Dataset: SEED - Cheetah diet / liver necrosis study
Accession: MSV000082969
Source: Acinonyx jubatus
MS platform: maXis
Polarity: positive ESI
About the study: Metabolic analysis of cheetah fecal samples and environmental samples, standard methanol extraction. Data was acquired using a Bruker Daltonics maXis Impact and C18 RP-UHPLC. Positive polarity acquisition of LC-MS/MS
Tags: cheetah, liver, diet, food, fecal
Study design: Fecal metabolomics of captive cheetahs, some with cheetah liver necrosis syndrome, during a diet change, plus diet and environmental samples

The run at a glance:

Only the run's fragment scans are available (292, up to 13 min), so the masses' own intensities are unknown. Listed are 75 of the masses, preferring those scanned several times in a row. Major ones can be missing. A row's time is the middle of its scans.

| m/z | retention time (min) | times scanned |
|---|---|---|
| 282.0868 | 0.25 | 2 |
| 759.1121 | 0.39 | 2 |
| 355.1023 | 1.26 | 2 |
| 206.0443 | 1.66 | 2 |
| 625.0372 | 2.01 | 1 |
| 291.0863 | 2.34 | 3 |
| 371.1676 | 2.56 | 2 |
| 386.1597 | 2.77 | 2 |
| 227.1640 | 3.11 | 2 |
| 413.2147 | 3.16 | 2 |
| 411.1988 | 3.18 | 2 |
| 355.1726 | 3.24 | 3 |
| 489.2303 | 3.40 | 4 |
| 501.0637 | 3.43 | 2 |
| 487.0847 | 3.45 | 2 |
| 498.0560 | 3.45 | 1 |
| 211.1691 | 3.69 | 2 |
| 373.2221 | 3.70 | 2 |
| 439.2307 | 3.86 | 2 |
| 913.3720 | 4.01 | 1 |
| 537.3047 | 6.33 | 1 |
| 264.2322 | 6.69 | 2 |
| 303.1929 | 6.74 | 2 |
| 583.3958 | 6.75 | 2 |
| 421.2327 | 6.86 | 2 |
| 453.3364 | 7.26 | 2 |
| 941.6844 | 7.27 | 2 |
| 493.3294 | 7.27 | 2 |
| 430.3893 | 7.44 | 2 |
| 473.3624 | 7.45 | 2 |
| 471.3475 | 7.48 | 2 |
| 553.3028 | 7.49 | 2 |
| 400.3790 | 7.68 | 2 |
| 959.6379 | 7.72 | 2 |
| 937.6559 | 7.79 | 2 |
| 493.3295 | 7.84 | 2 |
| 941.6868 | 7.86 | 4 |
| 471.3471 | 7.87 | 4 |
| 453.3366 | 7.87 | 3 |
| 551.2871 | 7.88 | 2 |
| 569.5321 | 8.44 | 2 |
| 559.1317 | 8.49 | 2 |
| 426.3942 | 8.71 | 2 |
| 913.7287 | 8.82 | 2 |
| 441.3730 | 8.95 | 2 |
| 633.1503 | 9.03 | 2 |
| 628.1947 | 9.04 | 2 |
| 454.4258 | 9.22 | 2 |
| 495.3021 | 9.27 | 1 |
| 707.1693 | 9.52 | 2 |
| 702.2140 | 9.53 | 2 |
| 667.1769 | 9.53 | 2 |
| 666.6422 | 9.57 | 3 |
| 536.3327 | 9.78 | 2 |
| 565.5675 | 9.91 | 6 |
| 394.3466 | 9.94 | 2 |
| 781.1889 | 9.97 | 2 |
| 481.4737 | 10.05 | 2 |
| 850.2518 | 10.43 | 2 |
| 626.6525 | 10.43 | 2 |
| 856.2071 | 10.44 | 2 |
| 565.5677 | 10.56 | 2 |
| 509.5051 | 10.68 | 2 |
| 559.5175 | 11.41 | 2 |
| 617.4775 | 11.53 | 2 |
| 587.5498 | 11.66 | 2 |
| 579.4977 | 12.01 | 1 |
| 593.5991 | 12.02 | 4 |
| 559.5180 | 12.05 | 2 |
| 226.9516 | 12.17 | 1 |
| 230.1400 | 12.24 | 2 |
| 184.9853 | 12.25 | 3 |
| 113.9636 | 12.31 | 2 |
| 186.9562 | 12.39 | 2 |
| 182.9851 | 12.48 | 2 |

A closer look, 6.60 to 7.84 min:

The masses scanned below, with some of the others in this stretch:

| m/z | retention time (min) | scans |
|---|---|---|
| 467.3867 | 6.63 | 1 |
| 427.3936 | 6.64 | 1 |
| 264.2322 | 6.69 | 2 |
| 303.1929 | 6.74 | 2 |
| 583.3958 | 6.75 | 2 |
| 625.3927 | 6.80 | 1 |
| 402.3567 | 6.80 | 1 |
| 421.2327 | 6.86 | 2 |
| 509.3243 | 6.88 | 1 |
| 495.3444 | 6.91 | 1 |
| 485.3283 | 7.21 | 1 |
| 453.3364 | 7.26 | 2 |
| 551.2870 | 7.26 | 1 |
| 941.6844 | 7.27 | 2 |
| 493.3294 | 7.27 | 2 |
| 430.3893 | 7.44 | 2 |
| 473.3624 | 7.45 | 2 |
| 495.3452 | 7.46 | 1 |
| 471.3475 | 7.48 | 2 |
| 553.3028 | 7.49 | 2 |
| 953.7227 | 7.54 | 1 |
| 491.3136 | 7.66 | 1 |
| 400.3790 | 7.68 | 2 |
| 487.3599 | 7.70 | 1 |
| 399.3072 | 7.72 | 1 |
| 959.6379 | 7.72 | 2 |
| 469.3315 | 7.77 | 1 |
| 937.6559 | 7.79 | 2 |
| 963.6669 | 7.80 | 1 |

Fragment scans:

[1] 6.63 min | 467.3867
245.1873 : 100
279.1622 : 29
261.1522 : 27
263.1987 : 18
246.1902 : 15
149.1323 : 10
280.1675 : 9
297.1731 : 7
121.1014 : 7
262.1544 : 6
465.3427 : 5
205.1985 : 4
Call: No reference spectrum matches. Formula: undetermined. Low-mass fragments fit 149.1323 C11H17+, 121.1014 C9H13+.

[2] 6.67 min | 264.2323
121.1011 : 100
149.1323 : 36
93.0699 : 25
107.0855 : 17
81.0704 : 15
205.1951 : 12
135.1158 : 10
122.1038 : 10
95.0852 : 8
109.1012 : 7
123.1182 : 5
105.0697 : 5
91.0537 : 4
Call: Ion formula C17H30NO+; adduct and structure open. Estimated probability 1.00. Class: Prenol lipids.
Peak formulas, by exact mass:
205.1951 C15H25+ (C2H5NO lost)
149.1323 C11H17+
121.1011 C9H13+
109.1012 C8H13+
107.0855 C8H11+
105.0697 C8H9+
95.0852 C7H11+
93.0699 C7H9+
91.0537 C7H7+
81.0704 C6H9+

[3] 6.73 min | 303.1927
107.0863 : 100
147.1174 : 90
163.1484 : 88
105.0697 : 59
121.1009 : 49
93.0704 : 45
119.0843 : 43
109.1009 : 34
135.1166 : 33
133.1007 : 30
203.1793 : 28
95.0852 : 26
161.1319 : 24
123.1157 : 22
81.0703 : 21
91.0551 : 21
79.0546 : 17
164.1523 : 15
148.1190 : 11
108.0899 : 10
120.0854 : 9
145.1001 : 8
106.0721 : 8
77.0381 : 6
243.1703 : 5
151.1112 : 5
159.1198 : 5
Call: Tentative composition C17H28NaO3+. Estimated probability 0.69.
Peak formulas, by exact mass:
203.1793 C15H23+
163.1484 C12H19+
161.1319 C12H17+
151.1112 C10H15O+
147.1174 C11H15+
135.1166 C10H15+
133.1007 C10H13+
121.1009 C9H13+
109.1009 C8H13+
107.0863 C8H11+
105.0697 C8H9+
95.0852 C7H11+
93.0704 C7H9+
91.0551 C7H7+
81.0703 C6H9+
79.0546 C6H7+
77.0381 C6H5+

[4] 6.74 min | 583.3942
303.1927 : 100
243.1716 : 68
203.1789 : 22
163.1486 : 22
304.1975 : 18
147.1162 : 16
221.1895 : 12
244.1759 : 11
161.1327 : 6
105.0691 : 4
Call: Ion formula C34H56NaO6+; adduct and structure open. Estimated probability 0.92.
Peak formulas, by exact mass:
303.1927 C17H28NaO3+
243.1716 C15H24NaO+
221.1895 C15H25O+
203.1789 C15H23+
163.1486 C12H19+
161.1327 C12H17+
147.1162 C11H15+
105.0691 C8H9+

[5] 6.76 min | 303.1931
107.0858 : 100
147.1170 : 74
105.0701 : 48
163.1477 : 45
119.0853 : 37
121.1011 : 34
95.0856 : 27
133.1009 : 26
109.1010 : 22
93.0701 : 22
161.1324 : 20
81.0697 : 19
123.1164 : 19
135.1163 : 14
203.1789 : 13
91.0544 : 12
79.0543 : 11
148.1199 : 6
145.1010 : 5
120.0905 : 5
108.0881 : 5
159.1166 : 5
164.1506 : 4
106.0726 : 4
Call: Tentative composition C17H28NaO3+. Estimated probability 0.69.
Peak formulas, by exact mass:
203.1789 C15H23+
163.1477 C12H19+
161.1324 C12H17+
159.1166 C12H15+
147.1170 C11H15+
145.1010 C11H13+
135.1163 C10H15+
133.1009 C10H13+
123.1164 C9H15+
121.1011 C9H13+
119.0853 C9H11+
109.1010 C8H13+
107.0858 C8H11+
105.0701 C8H9+
95.0856 C7H11+
93.0701 C7H9+
91.0544 C7H7+
81.0697 C6H9+
79.0543 C6H7+

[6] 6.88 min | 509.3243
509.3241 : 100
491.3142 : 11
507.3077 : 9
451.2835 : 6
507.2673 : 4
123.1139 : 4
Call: Tentative composition C30H46NaO5+.

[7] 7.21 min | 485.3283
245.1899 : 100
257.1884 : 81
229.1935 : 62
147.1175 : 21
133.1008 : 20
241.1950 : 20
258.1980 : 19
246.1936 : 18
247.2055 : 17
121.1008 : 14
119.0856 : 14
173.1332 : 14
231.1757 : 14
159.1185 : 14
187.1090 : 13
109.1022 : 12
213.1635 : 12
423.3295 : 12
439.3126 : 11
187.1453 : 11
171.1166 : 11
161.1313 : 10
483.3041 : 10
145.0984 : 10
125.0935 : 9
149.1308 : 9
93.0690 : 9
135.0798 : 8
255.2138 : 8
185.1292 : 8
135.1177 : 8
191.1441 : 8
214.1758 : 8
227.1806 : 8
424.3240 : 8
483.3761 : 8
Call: [M+H]+ of C30H44O5; probably 3-Oxolanosta-8,24-diene-21,26-dioic acid, CC(=CCCC(C(=O)O)C1CCC2(C)C3=C(CCC12C)C1(C)CCC(=O)C(C)(C)C1CC3)C(=O)O or a near isomer. Estimated probability 0.74.
Peak formulas, by exact mass:
258.1980 C18H26O+•
247.2055 C17H27O+
245.1899 C17H25O+
241.1950 C18H25+
213.1635 C16H21+
173.1332 C13H17+
171.1166 C13H15+
147.1175 C11H15+
135.1177 C10H15+
135.0798 C9H11O+
133.1008 C10H13+
121.1008 C9H13+
119.0856 C9H11+
93.0690 C7H9+
Ranked candidates for C30H44O5 [M+H]+:
3-Oxolanosta-8,24-diene-21,26-dioic acid, CC(=CCCC(C(=O)O)C1CCC2(C)C3=C(CCC12C)C1(C)CCC(=O)C(C)(C)C1CC3)C(=O)O, p=15%
not listed, p=85%

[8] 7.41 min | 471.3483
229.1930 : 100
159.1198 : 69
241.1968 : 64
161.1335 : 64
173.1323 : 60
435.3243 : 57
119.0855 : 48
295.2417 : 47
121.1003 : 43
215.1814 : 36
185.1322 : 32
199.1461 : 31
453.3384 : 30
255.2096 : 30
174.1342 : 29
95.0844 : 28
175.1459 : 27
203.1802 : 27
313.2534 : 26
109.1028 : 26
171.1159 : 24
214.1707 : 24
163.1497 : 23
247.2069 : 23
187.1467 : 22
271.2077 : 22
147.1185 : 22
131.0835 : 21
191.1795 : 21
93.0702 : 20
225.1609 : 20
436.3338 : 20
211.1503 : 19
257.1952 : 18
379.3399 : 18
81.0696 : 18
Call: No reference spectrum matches. Formula: undetermined. Mass differences fit H2O to 453.3384. Low-mass fragments fit 173.1323 C13H17+, 119.0855 C9H11+, 93.0702 C7H9+, 81.0696 C6H9+.

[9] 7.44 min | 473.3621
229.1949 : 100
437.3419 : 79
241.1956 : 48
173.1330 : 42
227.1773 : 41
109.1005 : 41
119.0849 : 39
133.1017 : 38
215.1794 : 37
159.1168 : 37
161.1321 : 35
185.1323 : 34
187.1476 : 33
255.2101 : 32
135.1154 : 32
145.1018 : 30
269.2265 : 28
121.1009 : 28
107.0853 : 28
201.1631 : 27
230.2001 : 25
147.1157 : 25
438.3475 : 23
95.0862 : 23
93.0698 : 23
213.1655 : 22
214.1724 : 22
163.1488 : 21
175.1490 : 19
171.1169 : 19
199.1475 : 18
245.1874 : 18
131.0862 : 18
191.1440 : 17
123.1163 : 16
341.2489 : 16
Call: Likely formula C30H48O4 ([M+H]+, ion C30H49O4+). Estimated probability 0.73.
Peak formulas, by exact mass:
437.3419 C30H45O2+ (2 H2O lost)
341.2489 C23H33O2+
269.2265 C20H29+
255.2101 C19H27+
241.1956 C18H25+
229.1949 C17H25+
215.1794 C16H23+
214.1724 C16H22+•
201.1631 C15H21+
199.1475 C15H19+
191.1440 C13H19O+
187.1476 C14H19+
185.1323 C14H17+
175.1490 C13H19+
173.1330 C13H17+
171.1169 C13H15+
163.1488 C12H19+
161.1321 C12H17+
159.1168 C12H15+
145.1018 C11H13+
133.1017 C10H13+
131.0862 C10H11+
123.1163 C9H15+
121.1009 C9H13+
119.0849 C9H11+
109.1005 C8H13+
107.0853 C8H11+
95.0862 C7H11+
93.0698 C7H9+

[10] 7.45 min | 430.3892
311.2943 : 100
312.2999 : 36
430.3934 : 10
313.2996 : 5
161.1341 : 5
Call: [M]+ of C25H52NO4; a weak lead is bis(2-hydroxyethyl)-methyl-(2-octadecanoyloxyethyl)azanium, CCCCCCCCCCCCCCCCCC(=O)OCC[N+](C)(CCO)CCO or something close to it. Estimated probability 0.62.
Peak formulas, by exact mass:
430.3934 C25H52NO4+ (precursor)
311.2943 C20H39O2+

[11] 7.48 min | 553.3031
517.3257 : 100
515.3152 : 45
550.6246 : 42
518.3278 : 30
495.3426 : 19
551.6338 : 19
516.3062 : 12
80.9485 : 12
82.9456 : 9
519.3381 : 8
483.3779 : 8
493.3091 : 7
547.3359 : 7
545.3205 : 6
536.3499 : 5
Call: [M+H]+ of C29H45ClN2O6; a weak lead is Malyngamide A, CCCCCCCC(CC=CCCC(=O)N(C)CC(=CCl)CC(=CC(=O)N1CC(OC)=CC1=O)OC)OC or something close to it. Much of the strong signal is not assigned to this ion.

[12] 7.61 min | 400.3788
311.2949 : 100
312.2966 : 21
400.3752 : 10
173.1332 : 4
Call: [M]+ of C24H50NO3; a weak lead is 2-hydroxyethyl-dimethyl-(2-octadecanoyloxyethyl)azanium, CCCCCCCCCCCCCCCCCC(=O)OCC[N+](C)(C)CCO or something close to it. Estimated probability 0.59.
Peak formulas, by exact mass:
400.3752 C24H50NO3+ (precursor)
311.2949 C20H39O2+ (C4H11NO lost)
173.1332 C13H17+

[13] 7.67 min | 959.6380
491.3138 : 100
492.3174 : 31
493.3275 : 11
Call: Tentative composition C60H88NaO8+. Estimated probability 0.81.
Peak formulas, by exact mass:
493.3275 C30H46NaO4+

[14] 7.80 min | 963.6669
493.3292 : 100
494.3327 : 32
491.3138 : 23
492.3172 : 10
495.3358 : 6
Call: Tentative composition C60H92NaO8+. This ion alone may not settle the call. Estimated probability 0.87.

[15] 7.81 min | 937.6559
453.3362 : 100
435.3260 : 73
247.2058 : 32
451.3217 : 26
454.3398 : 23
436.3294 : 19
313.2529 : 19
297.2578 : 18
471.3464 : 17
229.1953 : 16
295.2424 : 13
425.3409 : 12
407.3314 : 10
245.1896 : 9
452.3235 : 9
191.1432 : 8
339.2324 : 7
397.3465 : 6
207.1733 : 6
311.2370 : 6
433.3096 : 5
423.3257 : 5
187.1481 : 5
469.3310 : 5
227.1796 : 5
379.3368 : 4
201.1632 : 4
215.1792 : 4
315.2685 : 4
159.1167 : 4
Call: Tentative composition C60H89O8+. This ion alone may not settle the call. Estimated probability 0.81.
Peak formulas, by exact mass:
471.3464 C30H47O4+
469.3310 C30H45O4+
453.3362 C30H45O3+
451.3217 C30H43O3+
435.3260 C30H43O2+
433.3096 C30H41O2+
425.3409 C29H45O2+
423.3257 C29H43O2+
407.3314 C29H43O+
397.3465 C28H45O+
379.3368 C28H43+
339.2324 C23H31O2+
315.2685 C22H35O+
313.2529 C22H33O+
311.2370 C22H31O+
297.2578 C22H33+
295.2424 C22H31+
247.2058 C17H27O+
245.1896 C17H25O+
229.1953 C17H25+
227.1796 C17H23+
215.1792 C16H23+
201.1632 C15H21+
191.1432 C13H19O+
187.1481 C14H19+
159.1167 C12H15+

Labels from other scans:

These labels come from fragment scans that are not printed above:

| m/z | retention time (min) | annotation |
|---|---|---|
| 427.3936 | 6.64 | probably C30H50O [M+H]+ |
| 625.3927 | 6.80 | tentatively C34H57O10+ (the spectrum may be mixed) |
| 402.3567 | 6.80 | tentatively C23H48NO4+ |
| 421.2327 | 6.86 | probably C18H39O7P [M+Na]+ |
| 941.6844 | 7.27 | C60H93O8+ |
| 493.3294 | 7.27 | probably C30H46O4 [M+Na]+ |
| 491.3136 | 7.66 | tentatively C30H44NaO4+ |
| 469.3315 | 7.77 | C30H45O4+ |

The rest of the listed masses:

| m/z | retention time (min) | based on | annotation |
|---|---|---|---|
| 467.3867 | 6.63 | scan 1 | no label |
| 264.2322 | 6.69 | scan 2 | C17H30NO+ |
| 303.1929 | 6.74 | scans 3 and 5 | tentatively C17H28NaO3+ |
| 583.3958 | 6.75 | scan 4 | C34H56NaO6+ |
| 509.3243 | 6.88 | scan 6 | tentatively C30H46NaO5+ |
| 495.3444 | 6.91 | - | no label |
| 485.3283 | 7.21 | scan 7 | likely 3-Oxolanosta-8,24-diene-21,26-dioic acid or an isomer, C30H44O5 [M+H]+ |
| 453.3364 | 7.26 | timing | probably [M+H-H2O]+ of the molecule that gives 493.3294 (C30H46O4) |
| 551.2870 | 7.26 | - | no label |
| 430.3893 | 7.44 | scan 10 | tentatively bis(2-hydroxyethyl)-methyl-(2-octadecanoyloxyethyl)azanium or an isomer, C25H52NO4 [M]+, usually a lab contaminant |
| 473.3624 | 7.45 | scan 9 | probably C30H48O4 [M+H]+ |
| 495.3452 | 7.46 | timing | probably [M+Na]+ of the molecule that gives 473.3624 (C30H48O4) |
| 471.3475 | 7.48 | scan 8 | no label |
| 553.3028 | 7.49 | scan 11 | tentatively Malyngamide A or an isomer, C29H45ClN2O6 [M+H]+ (the spectrum may be mixed) |
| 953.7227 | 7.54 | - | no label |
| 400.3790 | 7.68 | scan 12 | tentatively 2-hydroxyethyl-dimethyl-(2-octadecanoyloxyethyl)azanium or an isomer, C24H50NO3 [M]+, usually a lab contaminant |
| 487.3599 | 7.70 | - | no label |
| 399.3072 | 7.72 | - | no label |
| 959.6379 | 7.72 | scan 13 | tentatively C60H88NaO8+ |
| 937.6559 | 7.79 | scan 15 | tentatively C60H89O8+ |
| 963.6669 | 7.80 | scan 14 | tentatively C60H92NaO8+ |

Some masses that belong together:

- At 7.27 min, 2 masses probably come from one molecule, C30H46O4: 493.3294 [M+Na]+ and 453.3364 [M+H-H2O]+.
- At 7.45 min, 2 masses probably come from one molecule, C30H48O4: 473.3624 [M+H]+ and 495.3452 [M+Na]+.